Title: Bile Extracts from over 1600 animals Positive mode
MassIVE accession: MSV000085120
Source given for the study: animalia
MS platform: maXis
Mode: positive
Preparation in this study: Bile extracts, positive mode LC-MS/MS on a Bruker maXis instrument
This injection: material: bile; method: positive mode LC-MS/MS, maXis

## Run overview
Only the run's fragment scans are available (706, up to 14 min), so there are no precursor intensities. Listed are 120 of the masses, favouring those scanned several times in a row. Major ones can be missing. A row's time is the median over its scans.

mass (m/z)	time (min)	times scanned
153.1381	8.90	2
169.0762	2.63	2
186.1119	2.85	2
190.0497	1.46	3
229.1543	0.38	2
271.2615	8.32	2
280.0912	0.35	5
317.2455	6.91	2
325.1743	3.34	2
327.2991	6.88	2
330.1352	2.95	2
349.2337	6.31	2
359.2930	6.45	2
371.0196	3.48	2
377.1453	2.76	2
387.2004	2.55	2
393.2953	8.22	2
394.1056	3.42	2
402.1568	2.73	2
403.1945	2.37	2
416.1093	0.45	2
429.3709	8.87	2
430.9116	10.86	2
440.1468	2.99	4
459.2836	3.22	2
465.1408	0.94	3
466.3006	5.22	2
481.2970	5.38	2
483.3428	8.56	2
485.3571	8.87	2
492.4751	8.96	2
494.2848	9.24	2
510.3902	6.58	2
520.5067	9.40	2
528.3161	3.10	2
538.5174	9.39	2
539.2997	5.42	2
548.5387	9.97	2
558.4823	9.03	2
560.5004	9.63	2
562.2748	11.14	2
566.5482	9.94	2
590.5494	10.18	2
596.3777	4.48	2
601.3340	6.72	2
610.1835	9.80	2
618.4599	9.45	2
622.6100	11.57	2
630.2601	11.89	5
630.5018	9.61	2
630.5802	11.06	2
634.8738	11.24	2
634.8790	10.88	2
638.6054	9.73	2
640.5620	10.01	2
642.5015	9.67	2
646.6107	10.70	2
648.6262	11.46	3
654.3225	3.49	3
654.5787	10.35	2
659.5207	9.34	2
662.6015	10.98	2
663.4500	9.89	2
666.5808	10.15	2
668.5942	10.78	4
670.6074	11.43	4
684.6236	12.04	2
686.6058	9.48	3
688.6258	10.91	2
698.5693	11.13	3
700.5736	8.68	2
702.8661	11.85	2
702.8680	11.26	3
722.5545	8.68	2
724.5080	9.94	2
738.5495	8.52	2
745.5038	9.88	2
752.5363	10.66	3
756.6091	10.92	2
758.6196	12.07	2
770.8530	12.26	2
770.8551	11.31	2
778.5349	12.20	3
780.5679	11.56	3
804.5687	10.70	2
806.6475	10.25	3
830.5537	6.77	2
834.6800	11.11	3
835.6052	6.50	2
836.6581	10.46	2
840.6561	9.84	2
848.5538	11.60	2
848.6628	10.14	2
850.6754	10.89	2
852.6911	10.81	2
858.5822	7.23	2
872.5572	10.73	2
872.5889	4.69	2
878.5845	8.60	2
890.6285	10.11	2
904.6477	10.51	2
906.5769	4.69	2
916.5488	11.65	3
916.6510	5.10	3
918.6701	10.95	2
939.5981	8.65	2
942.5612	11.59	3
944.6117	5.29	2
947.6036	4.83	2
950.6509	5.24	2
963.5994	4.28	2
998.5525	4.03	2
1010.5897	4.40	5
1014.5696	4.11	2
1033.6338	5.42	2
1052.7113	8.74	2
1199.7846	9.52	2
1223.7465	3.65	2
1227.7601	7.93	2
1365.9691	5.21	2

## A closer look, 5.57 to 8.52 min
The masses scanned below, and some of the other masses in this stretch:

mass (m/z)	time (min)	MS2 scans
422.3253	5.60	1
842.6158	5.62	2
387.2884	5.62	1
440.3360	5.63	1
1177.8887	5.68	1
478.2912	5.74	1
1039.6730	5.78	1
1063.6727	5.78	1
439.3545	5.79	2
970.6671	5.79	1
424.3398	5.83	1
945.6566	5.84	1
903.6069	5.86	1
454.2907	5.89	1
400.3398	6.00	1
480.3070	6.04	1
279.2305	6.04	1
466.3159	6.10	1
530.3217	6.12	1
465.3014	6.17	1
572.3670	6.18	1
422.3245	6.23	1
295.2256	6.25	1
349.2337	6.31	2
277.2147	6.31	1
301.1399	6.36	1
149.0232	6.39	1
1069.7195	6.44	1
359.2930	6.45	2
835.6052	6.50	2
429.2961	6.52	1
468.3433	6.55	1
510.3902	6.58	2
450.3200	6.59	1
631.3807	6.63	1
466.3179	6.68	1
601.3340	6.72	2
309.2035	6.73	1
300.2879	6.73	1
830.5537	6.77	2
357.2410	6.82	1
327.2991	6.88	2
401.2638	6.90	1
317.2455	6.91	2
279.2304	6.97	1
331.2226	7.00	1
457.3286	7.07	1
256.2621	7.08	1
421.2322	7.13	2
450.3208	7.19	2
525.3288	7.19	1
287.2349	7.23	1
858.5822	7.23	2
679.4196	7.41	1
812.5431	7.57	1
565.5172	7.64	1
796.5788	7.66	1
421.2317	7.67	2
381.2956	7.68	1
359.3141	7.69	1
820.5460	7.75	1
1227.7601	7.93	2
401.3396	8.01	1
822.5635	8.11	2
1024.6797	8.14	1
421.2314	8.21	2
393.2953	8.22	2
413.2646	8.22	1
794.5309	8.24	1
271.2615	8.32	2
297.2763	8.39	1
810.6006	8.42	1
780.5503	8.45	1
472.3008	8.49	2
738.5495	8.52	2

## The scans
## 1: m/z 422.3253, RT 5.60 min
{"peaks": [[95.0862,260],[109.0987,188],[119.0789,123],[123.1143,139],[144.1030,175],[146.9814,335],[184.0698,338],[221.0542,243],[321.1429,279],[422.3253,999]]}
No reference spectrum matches. No formula scored well. By mass alone: 95.0862 C7H11+.

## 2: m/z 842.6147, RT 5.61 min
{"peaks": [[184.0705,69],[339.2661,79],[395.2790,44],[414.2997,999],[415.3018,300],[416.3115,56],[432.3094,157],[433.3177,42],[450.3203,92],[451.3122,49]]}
Best ion formula, uncertain: C50H84NO9+. This ion alone may not settle the call.
Peak formulas, by exact mass: 339.2661 C24H35O+; 395.2790 C23H39O5+; 414.2997 C26H40NO3+; 416.3115 C26H42NO3+; 432.3094 C26H42NO4+; 450.3203 C26H44NO5+

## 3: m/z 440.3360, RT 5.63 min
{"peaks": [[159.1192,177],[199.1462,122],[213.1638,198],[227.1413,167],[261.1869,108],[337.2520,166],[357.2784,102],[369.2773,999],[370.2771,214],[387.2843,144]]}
Likely formula C25H42O5 ([M+NH4]+, ion C25H46NO5+). Class: Steroids and steroid derivatives.
Peak formulas, by exact mass: 199.1462 C15H19+; 213.1638 C16H21+; 227.1413 C16H19O+; 337.2520 C24H33O+; 357.2784 C24H37O2+; 369.2773 C25H37O2+; 387.2843 C25H39O3+
Candidates for C25H42O5 [M+NH4]+, with the chance of each: Cholic Acid, Methyl Ester, COC(=O)CCC(C)C1CCC2C3C(O)CC4CC(O)CCC4(C)C3CC(O)C12C 17%; CC(CC(C)C1CCC2C3C(O)CC4CC(O)CCC4(C)C3CC(O)C12C)C(=O)O 5%; not listed 78%

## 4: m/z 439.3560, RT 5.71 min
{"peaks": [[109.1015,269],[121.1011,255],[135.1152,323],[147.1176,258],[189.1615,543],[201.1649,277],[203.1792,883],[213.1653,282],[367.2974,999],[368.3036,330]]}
The ion is C30H47O2+.
Peak formulas, by exact mass: 109.1015 C8H13+; 121.1011 C9H13+; 135.1152 C10H15+; 189.1615 C14H21+; 203.1792 C15H23+; 367.2974 C26H39O+

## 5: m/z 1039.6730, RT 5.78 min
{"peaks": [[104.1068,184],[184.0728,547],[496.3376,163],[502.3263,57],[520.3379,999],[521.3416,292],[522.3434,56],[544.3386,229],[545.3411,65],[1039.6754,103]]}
Best ion formula, uncertain: C52H101N2O14P2+. Some main peaks are unassigned, so the spectrum may be mixed.

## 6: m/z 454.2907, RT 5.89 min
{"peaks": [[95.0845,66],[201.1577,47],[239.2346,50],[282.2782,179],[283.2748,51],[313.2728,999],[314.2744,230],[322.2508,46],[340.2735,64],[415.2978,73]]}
Lipid: LPE 16:0 (C21H44NO7P, [M+H]+).
Peak formulas, by exact mass: 95.0845 C7H11+; 239.2346 C16H31O+; 282.2782 C18H36NO+; 313.2728 C19H37O3+; 322.2508 C16H37NO3P+

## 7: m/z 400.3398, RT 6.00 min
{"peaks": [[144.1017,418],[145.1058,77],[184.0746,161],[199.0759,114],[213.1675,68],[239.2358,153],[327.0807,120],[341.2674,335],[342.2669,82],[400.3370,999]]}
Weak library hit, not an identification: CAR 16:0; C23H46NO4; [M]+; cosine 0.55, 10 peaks. Tentative formulas, best first: C23H46NO4+ 0.59. Under C23H46NO4+: assigned product ions: 341.2674 C20H37O4+, 239.2358 C16H31O+, 144.1017 C7H14NO2+. Mass differences fit C3H9N to 341.2674.

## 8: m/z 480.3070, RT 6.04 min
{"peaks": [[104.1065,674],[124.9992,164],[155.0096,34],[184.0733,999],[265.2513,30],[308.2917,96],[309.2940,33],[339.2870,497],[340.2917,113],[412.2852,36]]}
The ion is C23H47NO7P+. Class: Glycerophospholipids.
Peak formulas, by exact mass: 104.1065 C5H14NO+; 124.9992 C2H6O4P+; 308.2917 C20H38NO+; 339.2870 C21H39O3+

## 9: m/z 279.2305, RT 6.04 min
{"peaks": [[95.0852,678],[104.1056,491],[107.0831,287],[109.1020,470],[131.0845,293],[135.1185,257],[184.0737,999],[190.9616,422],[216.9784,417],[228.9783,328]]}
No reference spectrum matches. No formula scored well. By mass alone: 109.1020 C8H13+, 95.0852 C7H11+.

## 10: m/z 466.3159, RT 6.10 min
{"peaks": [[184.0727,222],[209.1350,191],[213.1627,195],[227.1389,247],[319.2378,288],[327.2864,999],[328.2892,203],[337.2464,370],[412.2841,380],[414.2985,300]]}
[M+H]+ of C26H43NO6: glycocholic acid, CC(CCC(=O)NCC(=O)O)C1CCC2C3C(O)CC4CC(O)CCC4(C)C3CC(O)C12C, or an isomer much like it. Class: Steroids and steroid derivatives.
Peak formulas, by exact mass: 213.1627 C16H21+; 319.2378 C24H31+; 327.2864 C20H39O3+; 412.2841 C26H38NO3+
Candidates for C26H43NO6 [M+H]+, with the chance of each: glycocholic acid, CC(CCC(=O)NCC(=O)O)C1CCC2C3C(O)CC4CC(O)CCC4(C)C3CC(O)C12C 48%; CC(CCC(=O)NCC(=O)O)C1CCC2C3(O)CCC4CC(O)CCC4(C)C3CC(O)C12C 10%; CC(CCC(=O)NCC(=O)O)C1CCC2C3CC(O)C4CC(O)CCC4(C)C3CC(O)C12C 3%; not listed 39%

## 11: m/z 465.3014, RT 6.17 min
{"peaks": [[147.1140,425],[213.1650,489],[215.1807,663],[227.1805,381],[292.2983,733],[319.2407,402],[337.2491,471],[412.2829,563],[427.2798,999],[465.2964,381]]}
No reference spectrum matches. No formula scored well. Mass differences fit C6H10O4 to 319.2407.

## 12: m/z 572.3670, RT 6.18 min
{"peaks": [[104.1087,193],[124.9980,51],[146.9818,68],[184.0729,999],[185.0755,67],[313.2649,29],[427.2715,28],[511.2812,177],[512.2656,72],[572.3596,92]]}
Tentatively the lipid LPC 22:4 (C30H54NO7P, [M+H]+).
Peak formulas, by exact mass: 124.9980 C2H6O4P+; 146.9818 C4H4O4P+

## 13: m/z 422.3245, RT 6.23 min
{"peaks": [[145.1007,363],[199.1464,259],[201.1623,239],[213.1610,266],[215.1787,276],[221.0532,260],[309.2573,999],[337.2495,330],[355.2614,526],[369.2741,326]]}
The ion is C25H44NO4+. Class: Steroids and steroid derivatives. A better scan would help confirm this.
Peak formulas, by exact mass: 145.1007 C11H13+; 199.1464 C15H19+; 201.1623 C15H21+; 213.1610 C16H21+; 215.1787 C16H23+; 309.2573 C23H33+; 337.2495 C24H33O+; 355.2614 C24H35O2+; 369.2741 C25H37O2+

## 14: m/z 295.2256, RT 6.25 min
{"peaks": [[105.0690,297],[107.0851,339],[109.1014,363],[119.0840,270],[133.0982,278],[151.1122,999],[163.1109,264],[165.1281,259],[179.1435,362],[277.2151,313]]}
Likely formula C18H30O3 ([M+H]+, ion C18H31O3+).
Peak formulas, by exact mass: 105.0690 C8H9+; 107.0851 C8H11+; 109.1014 C8H13+; 119.0840 C9H11+; 151.1122 C10H15O+; 163.1109 C11H15O+; 165.1281 C11H17O+; 179.1435 C12H19O+; 277.2151 C18H29O2+

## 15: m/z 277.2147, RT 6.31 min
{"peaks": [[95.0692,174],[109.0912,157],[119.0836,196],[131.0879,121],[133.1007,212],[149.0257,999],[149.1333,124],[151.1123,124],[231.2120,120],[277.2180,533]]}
Appears at about the same time as scan 14, and together they fit one molecule, C18H30O3, as [M+H]+ there and [M+H-H2O]+ here. Going by this scan only: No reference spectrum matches. No formula scored well. By mass alone: 151.1123 C10H15O+, 133.1007 C10H13+.

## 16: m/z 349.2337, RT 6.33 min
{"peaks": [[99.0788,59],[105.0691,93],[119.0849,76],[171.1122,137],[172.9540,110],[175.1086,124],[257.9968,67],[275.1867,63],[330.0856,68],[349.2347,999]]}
Best ion formula, uncertain: C21H33O4+. A better scan would help confirm this.

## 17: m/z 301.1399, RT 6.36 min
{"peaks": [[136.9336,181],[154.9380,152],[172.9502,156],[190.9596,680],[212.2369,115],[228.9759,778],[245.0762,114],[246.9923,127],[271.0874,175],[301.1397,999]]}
Best ion formula, uncertain: C16H22NaO4+. A better scan would help confirm this. Some main peaks are unassigned, so the spectrum may be mixed.

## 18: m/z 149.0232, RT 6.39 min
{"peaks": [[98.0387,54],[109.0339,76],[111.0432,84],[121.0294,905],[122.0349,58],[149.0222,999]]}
Best ion formula, uncertain: C8H5O3+. A better scan would help confirm this.

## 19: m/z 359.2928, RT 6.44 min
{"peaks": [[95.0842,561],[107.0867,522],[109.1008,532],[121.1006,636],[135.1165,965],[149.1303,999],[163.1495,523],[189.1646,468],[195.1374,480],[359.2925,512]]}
Tentatively Lithocholic acid, CC(CCC(=O)O)C1CCC2C3CCC4CC(O)CCC4(C)C3CCC12C (C24H40O3, [M+H-H2O]+). Class: Steroids and steroid derivatives.
Peak formulas, by exact mass: 95.0842 C7H11+; 109.1008 C8H13+; 121.1006 C9H13+; 135.1165 C10H15+; 149.1303 C11H17+; 195.1374 C12H19O2+; 359.2925 C24H39O2+ precursor
Candidates for C24H40O3 [M+H-H2O]+, with the chance of each: Lithocholic acid, CC(CCC(=O)O)C1CCC2C3CCC4CC(O)CCC4(C)C3CCC12C 58%; CC(CCC(=O)O)C1CCC2C3CCC4CCCC(O)C4(C)C3CCC12C 4%; 7alpha-Hydroxy-5beta-cholan-24-oic Acid, CC(CCC(=O)O)C1CCC2C3C(O)CC4CCCCC4(C)C3CCC12C 3%; not listed 35%

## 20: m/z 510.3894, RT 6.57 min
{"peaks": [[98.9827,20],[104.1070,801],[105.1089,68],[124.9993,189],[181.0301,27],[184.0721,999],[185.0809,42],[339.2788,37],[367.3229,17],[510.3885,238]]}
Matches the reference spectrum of LPC O-18:0: C26H56NO6P, ion [M+H]+. Belongs to ether lysophosphatidylcholine.
Peak formulas, by exact mass: 104.1070 C5H14NO+; 124.9993 C2H6O4P+; 184.0721 C5H15NO4P+; 510.3885 C26H57NO6P+ precursor

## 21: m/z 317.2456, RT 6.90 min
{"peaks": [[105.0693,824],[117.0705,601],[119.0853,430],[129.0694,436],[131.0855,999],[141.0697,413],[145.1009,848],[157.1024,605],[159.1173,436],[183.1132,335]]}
The ion is C21H33O2+.
Peak formulas, by exact mass: 105.0693 C8H9+; 117.0705 C9H9+; 119.0853 C9H11+; 129.0694 C10H9+; 131.0855 C10H11+; 141.0697 C11H9+; 145.1009 C11H13+; 159.1173 C12H15+

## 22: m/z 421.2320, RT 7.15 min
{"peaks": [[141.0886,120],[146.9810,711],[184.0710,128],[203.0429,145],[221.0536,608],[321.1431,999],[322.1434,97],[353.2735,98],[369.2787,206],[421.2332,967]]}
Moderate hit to Tri(butoxyethyl)phosphate, CCCCOCCOP(=O)(OCCOCCCC)OCCOCCCC; C18H39O7P as [M+Na]+. The formula is firmer than the structure. (Organic phosphoric acids and derivatives).
Peak formulas, by exact mass: 141.0886 C6H14NaO2+; 146.9810 C2H5NaO4P+; 203.0429 C6H13NaO4P+; 221.0536 C6H15NaO5P+; 321.1431 C12H27NaO6P+; 421.2332 C18H39NaO7P+ precursor

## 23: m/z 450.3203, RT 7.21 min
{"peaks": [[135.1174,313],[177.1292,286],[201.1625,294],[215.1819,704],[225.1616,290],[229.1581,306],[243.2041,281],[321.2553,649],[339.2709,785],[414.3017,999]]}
Likely Glycoursodeoxycholic acid, CC(CCC(=O)NCC(=O)O)C1CCC2C3C(O)CC4CC(O)CCC4(C)C3CCC12C (C26H43NO5, [M+H]+). Class: Steroids and steroid derivatives.
Peak formulas, by exact mass: 135.1174 C10H15+; 201.1625 C15H21+; 225.1616 C17H21+; 229.1581 C16H21O+; 321.2553 C24H33+; 414.3017 C26H40NO3+
Candidates for C26H43NO5 [M+H]+, with the chance of each: Glycoursodeoxycholic acid, CC(CCC(=O)NCC(=O)O)C1CCC2C3C(O)CC4CC(O)CCC4(C)C3CCC12C 80%; glycodeoxycholic acid, CC(CCC(=O)NCC(=O)O)C1CCC2C3CCC4CC(O)CCC4(C)C3CC(O)C12C 3%; not listed 17%

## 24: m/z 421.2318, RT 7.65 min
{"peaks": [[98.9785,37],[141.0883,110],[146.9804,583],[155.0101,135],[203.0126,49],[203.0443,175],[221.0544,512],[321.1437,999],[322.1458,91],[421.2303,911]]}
Likely formula C18H39O7P ([M+Na]+, ion C18H39NaO7P+). Class: Organic phosphoric acids and derivatives.
Peak formulas, by exact mass: 141.0883 C6H14NaO2+; 146.9804 C2H5NaO4P+; 321.1437 C12H27NaO6P+; 421.2303 C18H39NaO7P+ precursor
Candidates for C18H39O7P [M+Na]+, with the chance of each: Tri(butoxyethyl)phosphate, CCCCOCCOP(=O)(OCCOCCCC)OCCOCCCC 17%; not listed 83%

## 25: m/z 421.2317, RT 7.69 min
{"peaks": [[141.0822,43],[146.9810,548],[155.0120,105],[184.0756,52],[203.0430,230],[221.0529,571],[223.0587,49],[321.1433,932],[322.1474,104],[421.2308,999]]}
Likely formula C18H39O7P ([M+Na]+, ion C18H39NaO7P+). Class: Organic phosphoric acids and derivatives.
Peak formulas, by exact mass: 146.9810 C2H5NaO4P+; 203.0430 C6H13NaO4P+; 221.0529 C6H15NaO5P+; 321.1433 C12H27NaO6P+; 421.2308 C18H39NaO7P+ precursor
Candidates for C18H39O7P [M+Na]+, with the chance of each: Tri(butoxyethyl)phosphate, CCCCOCCOP(=O)(OCCOCCCC)OCCOCCCC 17%; not listed 83%

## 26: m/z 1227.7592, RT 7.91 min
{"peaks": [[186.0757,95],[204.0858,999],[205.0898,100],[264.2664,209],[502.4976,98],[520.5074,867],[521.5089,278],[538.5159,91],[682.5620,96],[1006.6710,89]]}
Tentatively CCCCCCCCCCCCCC=CC(O)C(COC1OC(CO)C(OC2OC(COC3OC(CO)C(O)C(O)C3NC(C)=O)C(O)C(OC3OC(CO)C(O)C(O)C3O)C2O)C(O)C1O)NC(=O)CCCCCCCCCCCCCCC or a related isomer (C60H110N2O23, [M+H]+). Class: Sphingolipids.
Peak formulas, by exact mass: 186.0757 C8H12NO4+; 204.0858 C8H14NO5+; 264.2664 C18H34N+; 502.4976 C34H64NO+

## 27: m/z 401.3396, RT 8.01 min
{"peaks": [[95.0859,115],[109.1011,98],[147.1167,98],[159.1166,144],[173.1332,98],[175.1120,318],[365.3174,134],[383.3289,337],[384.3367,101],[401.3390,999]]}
Likely formula C27H44O2 ([M+H]+, ion C27H45O2+). Class: Steroids and steroid derivatives.
Peak formulas, by exact mass: 95.0859 C7H11+; 109.1011 C8H13+; 147.1167 C11H15+; 159.1166 C12H15+; 173.1332 C13H17+; 175.1120 C12H15O+; 365.3174 C27H41+; 383.3289 C27H43O+; 401.3390 C27H45O2+ precursor

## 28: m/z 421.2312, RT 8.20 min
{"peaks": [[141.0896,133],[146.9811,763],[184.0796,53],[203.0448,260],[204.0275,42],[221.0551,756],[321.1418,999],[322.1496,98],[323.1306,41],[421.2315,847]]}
Likely formula C18H39O7P ([M+Na]+, ion C18H39NaO7P+). Class: Organic phosphoric acids and derivatives.
Peak formulas, by exact mass: 141.0896 C8H13O2+; 146.9811 C2H5NaO4P+; 321.1418 C12H27NaO6P+; 421.2315 C18H39NaO7P+ precursor
Candidates for C18H39O7P [M+Na]+, with the chance of each: Tri(butoxyethyl)phosphate, CCCCOCCOP(=O)(OCCOCCCC)OCCOCCCC 17%; not listed 83%

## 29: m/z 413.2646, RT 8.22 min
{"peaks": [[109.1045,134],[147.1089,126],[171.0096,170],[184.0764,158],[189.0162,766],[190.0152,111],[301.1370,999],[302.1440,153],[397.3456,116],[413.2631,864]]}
Tentatively Dioctyl Phthalate, CCCCCCCCOC(=O)c1ccccc1C(=O)OCCCCCCCC or a related isomer (C24H38O4, [M+Na]+).

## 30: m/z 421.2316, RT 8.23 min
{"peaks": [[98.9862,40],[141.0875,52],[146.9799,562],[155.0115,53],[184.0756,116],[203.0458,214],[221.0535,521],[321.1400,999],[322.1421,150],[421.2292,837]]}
Likely formula C18H39O7P ([M+Na]+, ion C18H39NaO7P+). Class: Organic phosphoric acids and derivatives.
Peak formulas, by exact mass: 141.0875 C6H14NaO2+; 146.9799 C2H5NaO4P+; 221.0535 C6H15NaO5P+; 321.1400 C12H27NaO6P+; 421.2292 C18H39NaO7P+ precursor
Candidates for C18H39O7P [M+Na]+, with the chance of each: Tri(butoxyethyl)phosphate, CCCCOCCOP(=O)(OCCOCCCC)OCCOCCCC 17%; not listed 83%

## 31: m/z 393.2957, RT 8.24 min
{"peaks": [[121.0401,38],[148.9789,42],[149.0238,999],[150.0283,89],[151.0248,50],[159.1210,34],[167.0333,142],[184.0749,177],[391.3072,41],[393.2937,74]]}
Best ion formula, uncertain: C22H42NaO4+. A better scan would help confirm this.

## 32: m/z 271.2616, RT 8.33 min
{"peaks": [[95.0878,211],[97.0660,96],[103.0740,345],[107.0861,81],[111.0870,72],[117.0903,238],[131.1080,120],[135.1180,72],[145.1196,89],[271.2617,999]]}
[M+H]+ of C17H34O2; probably Methyl hexadecanoate, CCCCCCCCCCCCCCCC(=O)OC or a near isomer.

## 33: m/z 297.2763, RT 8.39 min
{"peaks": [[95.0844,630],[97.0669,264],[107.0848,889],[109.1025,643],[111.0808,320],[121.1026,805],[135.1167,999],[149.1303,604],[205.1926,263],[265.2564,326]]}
Tentatively the lipid FA 18:1 methyl ester (C19H36O2, [M+H]+). A better scan would help confirm this.
Peak formulas, by exact mass: 95.0844 C7H11+; 107.0848 C8H11+; 111.0808 C7H11O+; 135.1167 C10H15+; 149.1303 C11H17+

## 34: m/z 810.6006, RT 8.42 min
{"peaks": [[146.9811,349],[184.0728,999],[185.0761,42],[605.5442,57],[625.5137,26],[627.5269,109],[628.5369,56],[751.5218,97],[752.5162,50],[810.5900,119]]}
Tentatively the lipid PC 38:4 (C46H84NO8P, [M+H]+). A better scan would help confirm this.
Peak formulas, by exact mass: 184.0728 C5H15NO4P+; 751.5218 C43H76O8P+; 752.5162 C42H75NO8P+; 810.5900 C46H85NO8P+ precursor

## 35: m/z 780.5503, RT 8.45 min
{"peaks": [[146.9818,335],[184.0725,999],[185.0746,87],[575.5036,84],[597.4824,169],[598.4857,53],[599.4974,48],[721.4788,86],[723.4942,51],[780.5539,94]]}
Best ion formula, uncertain: C42H80NNaO8P+. Class: Glycerophospholipids.
Peak formulas, by exact mass: 146.9818 C2H5NaO4P+; 575.5036 C37H67O4+; 721.4788 C39H71NaO8P+; 723.4942 C39H73NaO8P+; 780.5539 C42H80NNaO8P+ precursor

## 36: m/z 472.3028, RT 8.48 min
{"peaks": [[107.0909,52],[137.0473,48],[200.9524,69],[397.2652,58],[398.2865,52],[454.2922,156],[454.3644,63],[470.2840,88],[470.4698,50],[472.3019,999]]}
Best ion formula, uncertain: C26H43NNaO5+. A better scan would help confirm this.

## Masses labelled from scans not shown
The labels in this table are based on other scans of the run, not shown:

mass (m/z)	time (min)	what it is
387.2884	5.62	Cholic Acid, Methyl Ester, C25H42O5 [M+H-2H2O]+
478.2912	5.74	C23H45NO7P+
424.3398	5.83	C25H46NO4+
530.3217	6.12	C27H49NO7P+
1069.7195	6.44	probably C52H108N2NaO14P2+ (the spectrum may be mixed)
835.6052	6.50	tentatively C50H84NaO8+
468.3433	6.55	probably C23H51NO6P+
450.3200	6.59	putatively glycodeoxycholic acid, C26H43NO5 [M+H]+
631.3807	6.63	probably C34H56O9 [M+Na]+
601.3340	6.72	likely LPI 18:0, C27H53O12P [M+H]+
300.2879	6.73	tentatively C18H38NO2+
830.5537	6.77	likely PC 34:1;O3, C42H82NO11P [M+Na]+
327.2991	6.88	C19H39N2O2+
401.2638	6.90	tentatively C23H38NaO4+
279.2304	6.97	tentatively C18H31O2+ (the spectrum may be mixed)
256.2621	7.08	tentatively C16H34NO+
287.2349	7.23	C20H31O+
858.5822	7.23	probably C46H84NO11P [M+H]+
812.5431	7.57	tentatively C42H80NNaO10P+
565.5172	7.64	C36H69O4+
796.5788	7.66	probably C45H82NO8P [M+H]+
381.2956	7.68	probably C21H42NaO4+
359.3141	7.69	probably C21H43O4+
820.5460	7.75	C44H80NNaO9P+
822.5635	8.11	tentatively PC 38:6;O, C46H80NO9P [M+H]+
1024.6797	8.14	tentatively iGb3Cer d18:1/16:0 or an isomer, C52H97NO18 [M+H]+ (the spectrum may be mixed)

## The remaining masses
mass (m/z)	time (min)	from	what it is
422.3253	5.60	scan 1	unknown
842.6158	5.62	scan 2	tentatively C50H84NO9+
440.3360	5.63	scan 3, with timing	probably [M+NH4]+ of the molecule that gives 387.2884 (Cholic Acid, Methyl Ester)
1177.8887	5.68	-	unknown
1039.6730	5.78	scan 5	tentatively C52H101N2O14P2+ (the spectrum may be mixed)
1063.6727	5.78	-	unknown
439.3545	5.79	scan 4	C30H47O2+
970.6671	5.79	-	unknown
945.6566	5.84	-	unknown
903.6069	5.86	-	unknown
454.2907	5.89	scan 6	LPE 16:0, C21H44NO7P [M+H]+
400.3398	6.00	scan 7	unknown
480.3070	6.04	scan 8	C23H47NO7P+
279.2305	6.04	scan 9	unknown
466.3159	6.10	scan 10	glycocholic acid or an isomer, C26H43NO6 [M+H]+
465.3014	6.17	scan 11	unknown
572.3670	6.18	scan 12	tentatively LPC 22:4, C30H54NO7P [M+H]+
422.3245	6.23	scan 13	probably C25H44NO4+
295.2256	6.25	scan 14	probably C18H30O3 [M+H]+
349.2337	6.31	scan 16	tentatively C21H33O4+
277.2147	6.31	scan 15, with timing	probably [M+H-H2O]+ of the molecule that gives 295.2256 (C18H30O3)
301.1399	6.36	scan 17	tentatively C16H22NaO4+ (the spectrum may be mixed)
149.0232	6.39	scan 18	tentatively C8H5O3+
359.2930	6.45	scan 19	tentatively Lithocholic acid, C24H40O3 [M+H-H2O]+
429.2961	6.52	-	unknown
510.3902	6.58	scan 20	putatively LPC O-18:0, C26H56NO6P [M+H]+
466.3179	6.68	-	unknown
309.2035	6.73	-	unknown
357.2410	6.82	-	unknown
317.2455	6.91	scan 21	C21H33O2+
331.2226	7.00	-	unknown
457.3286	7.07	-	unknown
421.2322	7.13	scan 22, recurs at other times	tentatively Tri(butoxyethyl)phosphate or an isomer, C18H39O7P [M+Na]+, usually a lab contaminant (perhaps background, or a peak's tail)
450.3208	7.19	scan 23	likely Glycoursodeoxycholic acid, C26H43NO5 [M+H]+
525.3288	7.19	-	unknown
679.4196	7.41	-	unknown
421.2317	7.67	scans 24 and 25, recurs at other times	probably C18H39O7P [M+Na]+ (perhaps background, or a peak's tail)
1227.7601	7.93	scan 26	tentatively CCCCCCCCCCCCCC=CC(O)C(COC1OC(CO)C(OC2OC(COC3OC(CO)C(O)C(O)C3NC(C)=O)C(O)C(OC3OC(CO)C(O)C(O)C3O)C2O)C(O)C1O)NC(=O)CCCCCCCCCCCCCCC or an isomer, C60H110N2O23 [M+H]+
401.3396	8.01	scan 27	probably C27H44O2 [M+H]+
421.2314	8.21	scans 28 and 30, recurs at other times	probably C18H39O7P [M+Na]+ (perhaps background, or a peak's tail)
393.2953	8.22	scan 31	tentatively C22H42NaO4+
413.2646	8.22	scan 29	tentatively Dioctyl Phthalate or an isomer, C24H38O4 [M+Na]+, usually a lab contaminant
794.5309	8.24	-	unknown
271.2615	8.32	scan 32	likely Methyl hexadecanoate or an isomer, C17H34O2 [M+H]+
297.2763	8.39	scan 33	tentatively FA 18:1 methyl ester, C19H36O2 [M+H]+
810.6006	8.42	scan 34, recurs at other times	tentatively PC 38:4, C46H84NO8P [M+H]+ (perhaps background, or a peak's tail)
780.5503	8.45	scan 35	tentatively C42H80NNaO8P+
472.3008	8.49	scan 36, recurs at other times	tentatively C26H43NNaO5+ (perhaps background, or a peak's tail)
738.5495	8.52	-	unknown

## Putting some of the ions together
- At 5.62 min, 2 masses probably come from one molecule, Cholic Acid, Methyl Ester (C25H42O5): 387.2884 [M+H-2H2O]+ and 440.3360 [M+NH4]+.
- At 6.25 min, 2 masses probably come from one molecule, C18H30O3: 295.2256 [M+H]+ and 277.2147 [M+H-H2O]+.